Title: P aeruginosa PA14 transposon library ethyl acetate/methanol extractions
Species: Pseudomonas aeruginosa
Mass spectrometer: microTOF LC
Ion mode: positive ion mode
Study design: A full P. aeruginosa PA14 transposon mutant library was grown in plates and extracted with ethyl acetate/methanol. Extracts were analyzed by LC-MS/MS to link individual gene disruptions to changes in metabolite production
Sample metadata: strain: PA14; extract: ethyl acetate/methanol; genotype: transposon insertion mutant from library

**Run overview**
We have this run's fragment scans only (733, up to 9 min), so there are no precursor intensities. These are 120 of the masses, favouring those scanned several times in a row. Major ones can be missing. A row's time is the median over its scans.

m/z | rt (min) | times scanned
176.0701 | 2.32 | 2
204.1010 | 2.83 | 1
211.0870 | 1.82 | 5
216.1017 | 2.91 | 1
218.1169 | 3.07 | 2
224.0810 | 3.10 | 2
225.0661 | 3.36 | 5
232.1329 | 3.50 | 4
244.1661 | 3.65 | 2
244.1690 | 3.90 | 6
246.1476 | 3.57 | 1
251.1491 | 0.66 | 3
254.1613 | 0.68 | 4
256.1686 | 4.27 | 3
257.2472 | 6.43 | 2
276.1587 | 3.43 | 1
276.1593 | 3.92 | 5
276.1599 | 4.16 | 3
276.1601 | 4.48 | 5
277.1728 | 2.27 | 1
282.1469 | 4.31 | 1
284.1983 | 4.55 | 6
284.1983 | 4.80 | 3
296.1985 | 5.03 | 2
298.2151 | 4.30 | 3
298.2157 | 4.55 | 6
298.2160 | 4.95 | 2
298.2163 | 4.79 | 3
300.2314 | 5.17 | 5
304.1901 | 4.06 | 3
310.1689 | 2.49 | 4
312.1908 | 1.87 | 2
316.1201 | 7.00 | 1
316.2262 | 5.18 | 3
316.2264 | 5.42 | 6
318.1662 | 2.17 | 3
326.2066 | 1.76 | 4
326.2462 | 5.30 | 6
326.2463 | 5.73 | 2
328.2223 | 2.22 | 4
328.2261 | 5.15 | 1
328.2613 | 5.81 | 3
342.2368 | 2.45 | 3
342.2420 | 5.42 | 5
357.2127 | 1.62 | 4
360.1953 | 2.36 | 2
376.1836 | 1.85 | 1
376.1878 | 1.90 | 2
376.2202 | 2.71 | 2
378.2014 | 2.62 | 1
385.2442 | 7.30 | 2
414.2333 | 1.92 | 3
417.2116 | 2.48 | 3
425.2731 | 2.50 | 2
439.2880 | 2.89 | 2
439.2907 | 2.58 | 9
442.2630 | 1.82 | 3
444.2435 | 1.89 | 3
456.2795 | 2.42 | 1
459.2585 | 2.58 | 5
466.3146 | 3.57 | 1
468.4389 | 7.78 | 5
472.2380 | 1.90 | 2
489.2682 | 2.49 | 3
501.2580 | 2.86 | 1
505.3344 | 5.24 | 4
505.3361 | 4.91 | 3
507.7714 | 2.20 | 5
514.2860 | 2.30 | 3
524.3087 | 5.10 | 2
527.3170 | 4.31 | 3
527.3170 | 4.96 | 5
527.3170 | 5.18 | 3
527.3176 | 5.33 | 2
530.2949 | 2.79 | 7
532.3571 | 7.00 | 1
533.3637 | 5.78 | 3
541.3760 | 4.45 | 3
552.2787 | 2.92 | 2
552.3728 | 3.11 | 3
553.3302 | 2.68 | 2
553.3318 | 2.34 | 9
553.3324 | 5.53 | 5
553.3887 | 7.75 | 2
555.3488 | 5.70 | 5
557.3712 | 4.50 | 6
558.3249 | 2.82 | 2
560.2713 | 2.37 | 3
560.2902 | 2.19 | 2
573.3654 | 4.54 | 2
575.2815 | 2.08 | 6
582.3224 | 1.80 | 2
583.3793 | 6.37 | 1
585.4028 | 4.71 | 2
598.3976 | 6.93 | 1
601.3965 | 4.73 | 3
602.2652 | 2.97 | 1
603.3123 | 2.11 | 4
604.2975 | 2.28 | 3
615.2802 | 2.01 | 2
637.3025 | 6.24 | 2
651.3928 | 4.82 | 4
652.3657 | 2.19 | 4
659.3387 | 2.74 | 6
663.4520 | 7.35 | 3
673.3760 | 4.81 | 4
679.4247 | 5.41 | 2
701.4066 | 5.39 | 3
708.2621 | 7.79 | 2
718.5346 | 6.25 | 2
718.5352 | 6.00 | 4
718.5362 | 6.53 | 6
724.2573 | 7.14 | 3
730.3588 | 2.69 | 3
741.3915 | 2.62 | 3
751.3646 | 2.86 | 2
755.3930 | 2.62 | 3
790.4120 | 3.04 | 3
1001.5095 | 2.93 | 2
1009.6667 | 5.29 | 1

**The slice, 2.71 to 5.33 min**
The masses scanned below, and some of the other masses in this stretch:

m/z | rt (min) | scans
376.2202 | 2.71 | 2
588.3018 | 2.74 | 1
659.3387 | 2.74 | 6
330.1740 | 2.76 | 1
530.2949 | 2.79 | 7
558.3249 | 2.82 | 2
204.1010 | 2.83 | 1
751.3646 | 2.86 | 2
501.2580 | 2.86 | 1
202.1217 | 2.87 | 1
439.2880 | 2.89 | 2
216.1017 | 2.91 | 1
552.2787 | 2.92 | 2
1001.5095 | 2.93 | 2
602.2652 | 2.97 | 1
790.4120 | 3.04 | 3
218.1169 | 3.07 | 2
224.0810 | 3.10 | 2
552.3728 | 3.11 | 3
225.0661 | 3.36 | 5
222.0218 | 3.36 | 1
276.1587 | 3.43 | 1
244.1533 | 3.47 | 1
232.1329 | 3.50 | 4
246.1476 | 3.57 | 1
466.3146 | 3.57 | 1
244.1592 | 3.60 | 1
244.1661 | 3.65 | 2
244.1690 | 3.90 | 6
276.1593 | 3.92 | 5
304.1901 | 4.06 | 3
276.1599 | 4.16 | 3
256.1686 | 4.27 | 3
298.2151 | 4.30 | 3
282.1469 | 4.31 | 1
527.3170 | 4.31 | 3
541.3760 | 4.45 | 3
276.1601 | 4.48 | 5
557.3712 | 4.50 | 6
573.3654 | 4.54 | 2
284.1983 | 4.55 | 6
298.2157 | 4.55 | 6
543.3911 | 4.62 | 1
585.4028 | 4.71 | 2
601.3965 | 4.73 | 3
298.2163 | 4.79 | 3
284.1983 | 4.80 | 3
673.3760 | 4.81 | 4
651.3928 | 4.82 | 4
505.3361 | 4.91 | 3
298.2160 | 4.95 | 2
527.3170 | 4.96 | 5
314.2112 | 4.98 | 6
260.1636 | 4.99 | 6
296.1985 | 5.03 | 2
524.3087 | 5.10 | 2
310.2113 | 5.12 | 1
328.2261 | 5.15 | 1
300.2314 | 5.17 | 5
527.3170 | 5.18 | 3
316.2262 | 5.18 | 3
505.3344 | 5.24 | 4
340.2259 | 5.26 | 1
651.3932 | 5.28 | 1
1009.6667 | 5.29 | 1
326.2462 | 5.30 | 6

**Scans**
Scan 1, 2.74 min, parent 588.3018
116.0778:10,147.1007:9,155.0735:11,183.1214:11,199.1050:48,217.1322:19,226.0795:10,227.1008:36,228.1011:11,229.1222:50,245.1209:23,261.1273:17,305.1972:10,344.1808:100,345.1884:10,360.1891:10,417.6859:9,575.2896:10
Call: Likely formula C29H41N5O8 ([M+H]+, ion C29H42N5O8+). This scan alone may not settle the call. Estimated probability 0.87.
Peak assignments: 147.1007: C7H15O3+; 199.1050: C4H15N4O5+; 217.1322: C13H17N2O+; 228.1011: C14H14NO2+; 229.1222: C15H17O2+; 261.1273: C19H17O+

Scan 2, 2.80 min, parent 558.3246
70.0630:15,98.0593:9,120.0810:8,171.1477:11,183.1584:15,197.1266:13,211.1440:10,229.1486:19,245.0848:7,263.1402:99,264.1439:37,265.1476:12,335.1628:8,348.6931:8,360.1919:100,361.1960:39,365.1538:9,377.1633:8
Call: Likely formula C29H43N5O6 ([M+H]+, ion C29H44N5O6+). Estimated probability 0.88. Class: Polypeptides. This scan alone may not settle the call.
Peak assignments: 98.0593: C5H8NO+; 120.0810: C8H10N+; 183.1584: C9H19N4+; 211.1440: C11H19N2O2+; 245.0848: C15H9N4+

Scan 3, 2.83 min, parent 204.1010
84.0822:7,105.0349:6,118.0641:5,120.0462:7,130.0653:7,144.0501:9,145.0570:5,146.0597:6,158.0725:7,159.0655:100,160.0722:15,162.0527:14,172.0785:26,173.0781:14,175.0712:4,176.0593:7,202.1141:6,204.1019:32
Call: Ion formula C12H14NO2+; adduct and structure open. Some main peaks are unassigned, so the spectrum may be mixed.

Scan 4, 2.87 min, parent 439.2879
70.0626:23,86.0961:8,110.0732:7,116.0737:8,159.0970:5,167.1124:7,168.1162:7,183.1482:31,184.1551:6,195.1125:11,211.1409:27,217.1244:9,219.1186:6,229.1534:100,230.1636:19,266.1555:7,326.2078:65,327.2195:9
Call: Ion formula probably C22H39N4O5+. Estimated probability 0.58.
Peak assignments: 86.0961: C5H12N+; 167.1124: C4H15N4O3+; 183.1482: C10H19N2O+; 195.1125: C10H15N2O2+; 211.1409: C6H19N4O4+; 217.1244: C14H17O2+; 219.1186: C17H15+; 229.1534: C11H21N2O3+; 230.1636: C14H20N3+
Ranked candidates for C22H38N4O5 [M+H]+: 6% CC(C)CC(N)C(=O)N1CCCC1C(=O)N1CCCC1C(=O)NC(CC(C)C)C(=O)O; 4% CCC(C)C(N)C(=O)N1CCCC1C(=O)N1CCCC1C(=O)NC(C(=O)O)C(C)CC (in silico); 3% CCC(C)C(N)C(=O)N1CCCC1C(=O)N1CCCC1C(=O)NC(CC(C)C)C(=O)O (in silico); 87% none of these

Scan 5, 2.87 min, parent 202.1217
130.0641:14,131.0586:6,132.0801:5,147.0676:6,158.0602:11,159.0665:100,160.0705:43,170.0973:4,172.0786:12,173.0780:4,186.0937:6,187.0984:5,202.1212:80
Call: Likely 2-butyl-1H-quinolin-4-one, CCCCc1cc(=O)c2ccccc2[nH]1 (C13H15NO, [M+H]+). Estimated probability 0.73. Class: Quinolines and derivatives.
Peak assignments: 130.0641: C9H8N+; 132.0801: C9H10N+; 158.0602: C10H8NO+; 170.0973: C12H12N+; 202.1212: C13H16NO+ precursor
Ranked candidates for C13H15NO [M+H]+: 73% 2-butyl-1H-quinolin-4-one, CCCCc1cc(=O)c2ccccc2[nH]1; 3% 2-(2-methylpropyl)-1H-quinolin-4-one, CC(C)Cc1cc(=O)c2ccccc2[nH]1; 24% none of these

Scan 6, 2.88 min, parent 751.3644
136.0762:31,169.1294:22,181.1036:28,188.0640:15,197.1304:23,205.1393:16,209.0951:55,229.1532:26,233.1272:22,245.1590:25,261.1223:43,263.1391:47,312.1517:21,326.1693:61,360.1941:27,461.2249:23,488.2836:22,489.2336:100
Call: Likely CC(C)C(NC(=O)C1CCCN1C(=O)C(N)Cc1ccc(O)cc1)C(=O)NC(CCC(=O)O)C(=O)N1CCCC1C(=O)NC(Cc1ccccc1)C(=O)O or a close isomer (C38H50N6O10, [M+H]+). Estimated probability 0.74. Class: Carboxylic acids and derivatives. This scan alone may not settle the call.
Peak assignments: 136.0762: C8H10NO+; 205.1393: C6H17N6O2+; 209.0951: C15H13O+; 229.1532: C11H21N2O3+; 233.1272: C13H17N2O2+; 245.1590: C10H21N4O3+; 263.1391: C14H19N2O3+

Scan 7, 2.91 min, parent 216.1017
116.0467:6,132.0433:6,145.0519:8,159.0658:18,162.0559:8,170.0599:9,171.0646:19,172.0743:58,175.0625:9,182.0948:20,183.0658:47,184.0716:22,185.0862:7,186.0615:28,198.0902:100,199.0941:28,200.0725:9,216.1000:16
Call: Ion formula probably C13H14NO2+. Estimated probability 0.73.
Peak assignments: 132.0433: C8H6NO+; 162.0559: C9H8NO2+; 170.0599: C11H8NO+; 172.0743: C11H10NO+; 198.0902: C13H12NO+; 200.0725: C12H10NO2+; 216.1000: C13H14NO2+ precursor

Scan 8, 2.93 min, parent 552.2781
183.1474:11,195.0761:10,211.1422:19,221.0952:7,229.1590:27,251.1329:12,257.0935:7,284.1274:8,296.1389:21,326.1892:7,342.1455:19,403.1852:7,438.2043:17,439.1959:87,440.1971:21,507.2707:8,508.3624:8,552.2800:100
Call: Ion formula probably C27H39N5NaO6+. Another ion of the same compound would help confirm this. Estimated probability 0.58.
Peak assignments: 251.1329: C8H19N4O5+; 552.2800: C27H39N5NaO6+ precursor

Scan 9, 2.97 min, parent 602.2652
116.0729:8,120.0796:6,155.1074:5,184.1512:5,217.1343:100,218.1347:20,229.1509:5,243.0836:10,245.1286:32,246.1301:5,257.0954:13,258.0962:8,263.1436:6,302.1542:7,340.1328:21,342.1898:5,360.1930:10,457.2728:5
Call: Likely formula C29H39N5O7S ([M+H]+, ion C29H40N5O7S+). This scan alone may not settle the call. Estimated probability 0.84.
Peak assignments: 120.0796: C8H10N+; 155.1074: C9H15O2+; 245.1286: C14H17N2O2+; 457.2728: C26H37N2O5+
Ranked candidates for C29H39N5O7S [M+H]+: 18% CSCCC(NC(=O)C1CCC(=O)N1)C(=O)N1CCCC1C(=O)NC(Cc1ccccc1)C(=O)N1CCCC1C(=O)O (in silico); 82% none of these

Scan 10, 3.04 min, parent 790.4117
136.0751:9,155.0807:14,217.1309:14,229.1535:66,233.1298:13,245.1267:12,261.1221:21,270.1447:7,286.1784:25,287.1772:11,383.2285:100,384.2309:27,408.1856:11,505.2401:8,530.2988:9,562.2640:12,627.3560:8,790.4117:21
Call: Likely CCC(C)C(NC(=O)C1CCCN1C(=O)CNC(=O)C1CCCN1C(=O)C(Cc1ccccc1)NC(=O)C1CCCN1C(=O)C(N)Cc1ccc(O)cc1)C(=O)O or a close isomer (C41H55N7O9, [M+H]+). Estimated probability 0.72.
Peak assignments: 136.0751: C8H10NO+; 155.0807: C7H11N2O2+; 229.1535: C11H21N2O3+; 790.4117: C41H56N7O9+ precursor

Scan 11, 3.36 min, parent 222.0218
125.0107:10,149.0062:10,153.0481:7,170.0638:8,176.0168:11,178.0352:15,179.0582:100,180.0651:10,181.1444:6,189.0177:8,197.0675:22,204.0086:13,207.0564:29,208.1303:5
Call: Ion formula probably C10H8NO3S+. This scan alone may not settle the call. Some main peaks are unassigned, so the spectrum may be mixed.

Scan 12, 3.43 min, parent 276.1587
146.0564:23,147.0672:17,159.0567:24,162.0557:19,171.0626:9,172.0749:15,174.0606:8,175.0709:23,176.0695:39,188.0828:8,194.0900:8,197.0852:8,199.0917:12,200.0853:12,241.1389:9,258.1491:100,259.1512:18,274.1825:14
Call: Ion formula probably C16H22NO3+. Estimated probability 0.64.
Peak assignments: 162.0557: C9H8NO2+; 172.0749: C11H10NO+; 176.0695: C10H10NO2+; 258.1491: C16H20NO2+

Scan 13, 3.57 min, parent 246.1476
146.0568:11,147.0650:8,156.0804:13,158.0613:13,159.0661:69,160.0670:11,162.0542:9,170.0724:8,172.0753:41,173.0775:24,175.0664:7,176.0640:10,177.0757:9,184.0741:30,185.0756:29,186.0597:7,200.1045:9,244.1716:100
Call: Ion formula probably C15H20NO2+. Another ion of the same compound would help confirm this.

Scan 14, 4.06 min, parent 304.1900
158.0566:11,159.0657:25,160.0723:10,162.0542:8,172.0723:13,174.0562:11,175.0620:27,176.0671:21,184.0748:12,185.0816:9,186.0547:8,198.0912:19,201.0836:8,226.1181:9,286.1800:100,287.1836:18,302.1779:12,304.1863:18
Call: Ion formula C18H26NO3+; adduct and structure open. Estimated probability 0.98. Class: Quinolines and derivatives. This scan alone may not settle the call.
Peak assignments: 162.0542: C9H8NO2+; 174.0562: C10H8NO2+; 286.1800: C18H24NO2+

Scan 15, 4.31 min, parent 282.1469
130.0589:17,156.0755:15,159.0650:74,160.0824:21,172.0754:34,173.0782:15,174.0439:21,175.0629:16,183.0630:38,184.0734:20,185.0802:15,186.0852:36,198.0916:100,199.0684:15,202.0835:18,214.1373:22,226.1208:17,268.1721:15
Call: Likely formula C18H19NO2 ([M+H]+, ion C18H20NO2+). Some main peaks are unassigned, so the spectrum may be mixed.

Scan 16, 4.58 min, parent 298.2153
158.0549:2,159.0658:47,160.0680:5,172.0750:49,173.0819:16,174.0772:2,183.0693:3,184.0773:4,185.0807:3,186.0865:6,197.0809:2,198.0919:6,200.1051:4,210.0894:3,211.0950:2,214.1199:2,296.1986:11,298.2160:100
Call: Tentatively CCCCCCCCC=CCc1cc(=O)c2ccccc2[nH]1 or a related isomer (C20H27NO, [M+H]+). Estimated probability 0.51. Class: Quinolines and derivatives.
Peak assignments: 172.0750: C11H10NO+; 184.0773: C12H10NO+; 198.0919: C13H12NO+; 200.1051: C13H14NO+; 298.2160: C20H28NO+ precursor

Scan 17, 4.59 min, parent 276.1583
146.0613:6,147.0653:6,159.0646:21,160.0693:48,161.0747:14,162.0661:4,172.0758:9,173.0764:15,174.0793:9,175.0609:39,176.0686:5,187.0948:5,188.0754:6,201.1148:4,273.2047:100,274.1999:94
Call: Ion formula probably C16H22NO3+. Some main peaks are unassigned, so the spectrum may be mixed.

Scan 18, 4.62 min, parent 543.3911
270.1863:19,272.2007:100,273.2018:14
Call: Ion formula probably C36H51N2O2+. Estimated probability 0.82.
Peak assignments: 270.1863: C18H24NO+; 272.2007: C18H26NO+

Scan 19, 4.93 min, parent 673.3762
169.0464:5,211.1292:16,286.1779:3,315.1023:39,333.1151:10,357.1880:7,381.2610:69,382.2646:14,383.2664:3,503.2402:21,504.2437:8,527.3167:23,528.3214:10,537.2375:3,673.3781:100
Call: Tentatively Rha-Rha-C10-C10, CCCCCCCC(CC(=O)O)OC(=O)CC(CCCCCCC)OC1OC(C)C(O)C(O)C1OC1OC(C)C(O)C(O)C1O or a related isomer (C32H58O13, [M+Na]+). Estimated probability 0.65. Class: Fatty Acyls.
Peak assignments: 169.0464: C6H10NaO4+; 211.1292: C10H20NaO3+; 503.2402: C22H40NaO11+; 527.3167: C26H48NaO9+; 673.3781: C32H58NaO13+ precursor

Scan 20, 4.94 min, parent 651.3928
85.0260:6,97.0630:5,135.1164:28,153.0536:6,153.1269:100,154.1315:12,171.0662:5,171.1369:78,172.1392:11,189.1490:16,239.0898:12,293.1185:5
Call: Appears at about the same time as scan 19, and the two masses fit one molecule, C32H58O13, as [M+Na]+ there and [M+H]+ here. Tentatively Rha-Rha-C10-C10, CCCCCCCC(CC(=O)O)OC(=O)CC(CCCCCCC)OC1OC(C)C(O)C(O)C1OC1OC(C)C(O)C(O)C1O or a related isomer (C32H58O13, [M+H]+). Estimated probability 0.62. Class: Fatty Acyls.
Peak assignments: 97.0630: C6H9O+; 135.1164: C10H15+; 153.0536: C8H9O3+; 153.1269: C10H17O+; 171.0662: C8H11O4+; 171.1369: C10H19O2+; 189.1490: C10H21O3+; 239.0898: C12H15O5+; 293.1185: C19H17O3+

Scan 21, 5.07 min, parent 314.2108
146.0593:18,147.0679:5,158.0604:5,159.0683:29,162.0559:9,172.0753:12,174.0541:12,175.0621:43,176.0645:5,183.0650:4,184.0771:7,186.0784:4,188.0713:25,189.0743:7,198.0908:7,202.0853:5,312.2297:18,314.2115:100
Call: Likely formula C20H27NO2 ([M+H]+, ion C20H28NO2+). Estimated probability 0.88. Class: Quinolines and derivatives.
Peak assignments: 146.0593: C9H8NO+; 158.0604: C10H8NO+; 162.0559: C9H8NO2+; 172.0753: C11H10NO+; 174.0541: C10H8NO2+; 184.0771: C12H10NO+; 188.0713: C11H10NO2+; 198.0908: C13H12NO+; 202.0853: C12H12NO2+; 314.2115: C20H28NO2+ precursor
Ranked candidates for C20H27NO2 [M+H]+: 27% 1-hydroxy-2-[(Z)-undec-4-enyl]quinolin-4-one, CCCCCCC=CCCCc1cc(=O)c2ccccc2n1O; 4% 1-methoxy-3-methyl-2-[(E)-non-2-enyl]quinolin-4-one, CCCCCCC=CCc1c(C)c(=O)c2ccccc2n1OC; 69% none of these

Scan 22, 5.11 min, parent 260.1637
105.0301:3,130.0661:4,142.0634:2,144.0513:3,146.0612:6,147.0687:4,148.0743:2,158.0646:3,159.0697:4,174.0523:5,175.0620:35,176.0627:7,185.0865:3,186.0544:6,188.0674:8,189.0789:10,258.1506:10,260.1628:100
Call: Likely formula C16H21NO2 ([M+H]+, ion C16H22NO2+). Estimated probability 0.74.
Peak assignments: 130.0661: C9H8N+; 142.0634: C10H8N+; 146.0612: C9H8NO+; 148.0743: C9H10NO+; 260.1628: C16H22NO2+ precursor
Ranked candidates for C16H21NO2 [M+H]+: 24% 2-heptyl-3-hydroxy-4(1H)-Quinolone, CCCCCCCc1nc2ccccc2c(O)c1O; 76% none of these

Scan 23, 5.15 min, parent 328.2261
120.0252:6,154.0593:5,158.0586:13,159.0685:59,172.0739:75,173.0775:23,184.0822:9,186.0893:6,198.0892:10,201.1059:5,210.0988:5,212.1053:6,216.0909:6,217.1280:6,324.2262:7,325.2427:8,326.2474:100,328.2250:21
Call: Likely formula C21H29NO2 ([M+H]+, ion C21H30NO2+). Estimated probability 0.85. Class: Quinolines and derivatives.
Peak assignments: 158.0586: C10H8NO+; 172.0739: C11H10NO+; 186.0893: C12H12NO+; 198.0892: C13H12NO+; 212.1053: C14H14NO+; 328.2250: C21H30NO2+ precursor
Ranked candidates for C21H29NO2 [M+H]+: 12% CCCCCCC=CCCCCc1cc(O)c2ccccc2[n+]1[O-] (in silico); 88% none of these

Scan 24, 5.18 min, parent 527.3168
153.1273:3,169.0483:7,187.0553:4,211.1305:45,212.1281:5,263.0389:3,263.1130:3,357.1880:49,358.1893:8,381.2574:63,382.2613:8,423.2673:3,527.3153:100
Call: Likely Rha-C10-C10, CCCCCCCC(CC(=O)O)OC(=O)CC(CCCCCCC)OC1OC(C)C(O)C(O)C1O or a close isomer (C26H48O9, [M+Na]+). Estimated probability 0.79. Class: Fatty Acyls.
Peak assignments: 153.1273: C10H17O+; 381.2574: C20H38NaO5+; 423.2673: C22H40NaO6+; 527.3153: C26H48NaO9+ precursor

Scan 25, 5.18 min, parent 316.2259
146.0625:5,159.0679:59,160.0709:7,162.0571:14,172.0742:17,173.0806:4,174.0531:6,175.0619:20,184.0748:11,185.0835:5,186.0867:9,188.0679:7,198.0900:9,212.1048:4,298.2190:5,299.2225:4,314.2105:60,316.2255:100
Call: Likely formula C20H29NO2 ([M+H]+, ion C20H30NO2+).

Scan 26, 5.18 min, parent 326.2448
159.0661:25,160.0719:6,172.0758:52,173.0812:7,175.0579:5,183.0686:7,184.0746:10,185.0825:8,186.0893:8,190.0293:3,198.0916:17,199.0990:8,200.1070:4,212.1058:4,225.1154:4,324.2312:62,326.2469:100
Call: Likely formula C22H31NO ([M+H]+, ion C22H32NO+). Estimated probability 0.96. Class: Quinolines and derivatives.
Peak assignments: 172.0758: C11H10NO+; 186.0893: C12H12NO+; 198.0916: C13H12NO+; 200.1070: C13H14NO+; 212.1058: C14H14NO+; 326.2469: C22H32NO+ precursor

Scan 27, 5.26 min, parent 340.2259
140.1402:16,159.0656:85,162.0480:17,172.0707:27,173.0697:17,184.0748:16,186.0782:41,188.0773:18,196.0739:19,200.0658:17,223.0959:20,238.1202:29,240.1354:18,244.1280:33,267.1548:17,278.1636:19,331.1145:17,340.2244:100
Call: Ion formula probably C22H30NO2+. This scan alone may not settle the call. Some main peaks are unassigned, so the spectrum may be mixed.

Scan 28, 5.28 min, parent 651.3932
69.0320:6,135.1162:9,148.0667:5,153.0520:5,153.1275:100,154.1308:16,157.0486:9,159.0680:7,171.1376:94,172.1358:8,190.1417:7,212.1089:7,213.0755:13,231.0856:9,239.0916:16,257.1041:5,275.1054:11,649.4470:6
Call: Tentatively Rha-Rha-C10-C10, CCCCCCCC(CC(=O)O)OC(=O)CC(CCCCCCC)OC1OC(C)C(O)C(O)C1OC1OC(C)C(O)C(O)C1O or a related isomer (C32H58O13, [M+H]+). Estimated probability 0.58. Class: Fatty Acyls.
Peak assignments: 69.0320: C4H5O+; 135.1162: C10H15+; 153.1275: C10H17O+; 157.0486: C7H9O4+; 171.1376: C10H19O2+; 213.0755: C10H13O5+; 231.0856: C10H15O6+; 239.0916: C12H15O5+; 257.1041: C12H17O6+; 275.1054: C19H15O2+

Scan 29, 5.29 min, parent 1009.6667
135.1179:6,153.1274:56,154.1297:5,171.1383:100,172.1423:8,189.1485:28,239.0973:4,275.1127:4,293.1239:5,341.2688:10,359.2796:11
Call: Ion formula probably C52H97O18+. Estimated probability 0.71.
Peak assignments: 135.1179: C10H15+; 153.1274: C10H17O+; 171.1383: C10H19O2+; 189.1485: C10H21O3+; 275.1127: C12H19O7+; 293.1239: C12H21O8+; 341.2688: C20H37O4+; 359.2796: C20H39O5+

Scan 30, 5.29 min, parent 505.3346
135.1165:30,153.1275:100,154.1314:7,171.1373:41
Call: Elutes with scan 24, and together they fit one molecule, C26H48O9, as [M+Na]+ there and [M+H]+ here. Likely Rha-C10-C10, CCCCCCCC(CC(=O)O)OC(=O)CC(CCCCCCC)OC1OC(C)C(O)C(O)C1O or a close isomer (C26H48O9, [M+H]+). Estimated probability 0.79. Class: Fatty Acyls.
Peak assignments: 135.1165: C10H15+; 153.1275: C10H17O+; 171.1373: C10H19O2+

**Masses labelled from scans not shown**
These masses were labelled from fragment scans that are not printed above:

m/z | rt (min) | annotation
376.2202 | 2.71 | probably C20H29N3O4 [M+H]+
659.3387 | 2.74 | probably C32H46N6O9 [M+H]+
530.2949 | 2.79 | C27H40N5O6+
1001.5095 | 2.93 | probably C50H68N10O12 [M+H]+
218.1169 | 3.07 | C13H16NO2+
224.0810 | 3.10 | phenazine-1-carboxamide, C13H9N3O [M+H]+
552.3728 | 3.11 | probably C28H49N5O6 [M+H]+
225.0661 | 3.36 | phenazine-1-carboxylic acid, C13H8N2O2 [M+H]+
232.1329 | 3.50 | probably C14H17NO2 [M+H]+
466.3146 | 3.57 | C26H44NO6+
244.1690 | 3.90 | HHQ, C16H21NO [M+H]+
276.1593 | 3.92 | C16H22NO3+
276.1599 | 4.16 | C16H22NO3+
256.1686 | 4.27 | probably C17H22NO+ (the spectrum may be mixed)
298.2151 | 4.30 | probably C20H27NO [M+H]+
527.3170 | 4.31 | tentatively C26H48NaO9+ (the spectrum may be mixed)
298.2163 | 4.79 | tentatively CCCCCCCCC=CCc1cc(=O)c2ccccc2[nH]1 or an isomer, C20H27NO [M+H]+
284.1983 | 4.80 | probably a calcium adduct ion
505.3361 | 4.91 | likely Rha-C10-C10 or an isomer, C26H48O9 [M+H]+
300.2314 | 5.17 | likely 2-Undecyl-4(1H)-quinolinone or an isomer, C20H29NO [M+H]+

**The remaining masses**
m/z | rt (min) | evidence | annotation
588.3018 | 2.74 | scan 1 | probably C29H41N5O8 [M+H]+
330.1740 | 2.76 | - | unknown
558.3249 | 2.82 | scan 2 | probably C29H43N5O6 [M+H]+
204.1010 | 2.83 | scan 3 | probably C12H14NO2+ (the spectrum may be mixed)
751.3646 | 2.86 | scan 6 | likely CC(C)C(NC(=O)C1CCCN1C(=O)C(N)Cc1ccc(O)cc1)C(=O)NC(CCC(=O)O)C(=O)N1CCCC1C(=O)NC(Cc1ccccc1)C(=O)O or an isomer, C38H50N6O10 [M+H]+
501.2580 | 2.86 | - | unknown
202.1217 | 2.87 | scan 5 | likely 2-butyl-1H-quinolin-4-one, C13H15NO [M+H]+
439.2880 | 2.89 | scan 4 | tentatively C22H39N4O5+
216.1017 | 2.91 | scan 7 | tentatively C13H14NO2+
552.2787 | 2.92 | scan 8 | tentatively C27H39N5NaO6+
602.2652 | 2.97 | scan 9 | probably C29H39N5O7S [M+H]+
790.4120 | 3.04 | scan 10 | likely CCC(C)C(NC(=O)C1CCCN1C(=O)CNC(=O)C1CCCN1C(=O)C(Cc1ccccc1)NC(=O)C1CCCN1C(=O)C(N)Cc1ccc(O)cc1)C(=O)O or an isomer, C41H55N7O9 [M+H]+
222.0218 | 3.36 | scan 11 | tentatively C10H8NO3S+ (the spectrum may be mixed)
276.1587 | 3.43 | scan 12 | tentatively C16H22NO3+
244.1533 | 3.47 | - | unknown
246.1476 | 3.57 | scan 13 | tentatively C15H20NO2+
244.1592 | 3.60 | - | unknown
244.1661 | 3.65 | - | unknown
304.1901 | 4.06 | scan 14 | probably C18H26NO3+
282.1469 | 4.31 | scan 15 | probably C18H19NO2 [M+H]+ (the spectrum may be mixed)
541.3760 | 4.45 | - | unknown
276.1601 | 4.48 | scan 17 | tentatively C16H22NO3+ (the spectrum may be mixed)
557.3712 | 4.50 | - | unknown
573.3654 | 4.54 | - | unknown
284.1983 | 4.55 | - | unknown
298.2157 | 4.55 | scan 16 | tentatively CCCCCCCCC=CCc1cc(=O)c2ccccc2[nH]1 or an isomer, C20H27NO [M+H]+
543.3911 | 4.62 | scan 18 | tentatively C36H51N2O2+
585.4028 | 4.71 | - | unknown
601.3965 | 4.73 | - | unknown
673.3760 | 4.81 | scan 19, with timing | probably [M+Na]+ of the molecule that gives 651.3928 (tentatively Rha-Rha-C10-C10 or an isomer)
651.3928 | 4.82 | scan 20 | tentatively Rha-Rha-C10-C10 or an isomer, C32H58O13 [M+H]+
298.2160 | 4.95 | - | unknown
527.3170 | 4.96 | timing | probably [M+Na]+ of the molecule that gives 505.3361 (likely Rha-C10-C10 or an isomer)
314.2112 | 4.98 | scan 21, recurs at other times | probably C20H27NO2 [M+H]+ (perhaps background, or a peak's tail)
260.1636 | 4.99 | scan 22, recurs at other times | probably C16H21NO2 [M+H]+ (perhaps background, or a peak's tail)
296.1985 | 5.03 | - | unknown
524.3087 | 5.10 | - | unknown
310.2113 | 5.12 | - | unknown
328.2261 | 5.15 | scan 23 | probably C21H29NO2 [M+H]+
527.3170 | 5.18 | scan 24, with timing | probably [M+Na]+ of the molecule that gives 505.3344 (likely Rha-C10-C10 or an isomer)
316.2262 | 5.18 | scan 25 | probably C20H29NO2 [M+H]+
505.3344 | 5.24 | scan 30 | likely Rha-C10-C10 or an isomer, C26H48O9 [M+H]+
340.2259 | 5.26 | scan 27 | tentatively C22H30NO2+ (the spectrum may be mixed)
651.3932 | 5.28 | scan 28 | tentatively Rha-Rha-C10-C10 or an isomer, C32H58O13 [M+H]+
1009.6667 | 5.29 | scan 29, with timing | probably [2M+H]+ of the molecule that gives 505.3344 (likely Rha-C10-C10 or an isomer)
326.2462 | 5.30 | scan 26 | probably C22H31NO [M+H]+

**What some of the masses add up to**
- At 4.82 min, 2 masses probably come from one molecule, tentatively Rha-Rha-C10-C10 or an isomer (C32H58O13): 651.3928 [M+H]+ and 673.3760 [M+Na]+.
- At 4.91 min, 2 masses probably come from one molecule, likely Rha-C10-C10 or an isomer (C26H48O9): 505.3361 [M+H]+ and 527.3170 [M+Na]+.
- At 5.24 min, 3 masses probably come from one molecule, likely Rha-C10-C10 or an isomer (C26H48O9): 505.3344 [M+H]+, 527.3170 [M+Na]+ and 1009.6667 [2M+H]+.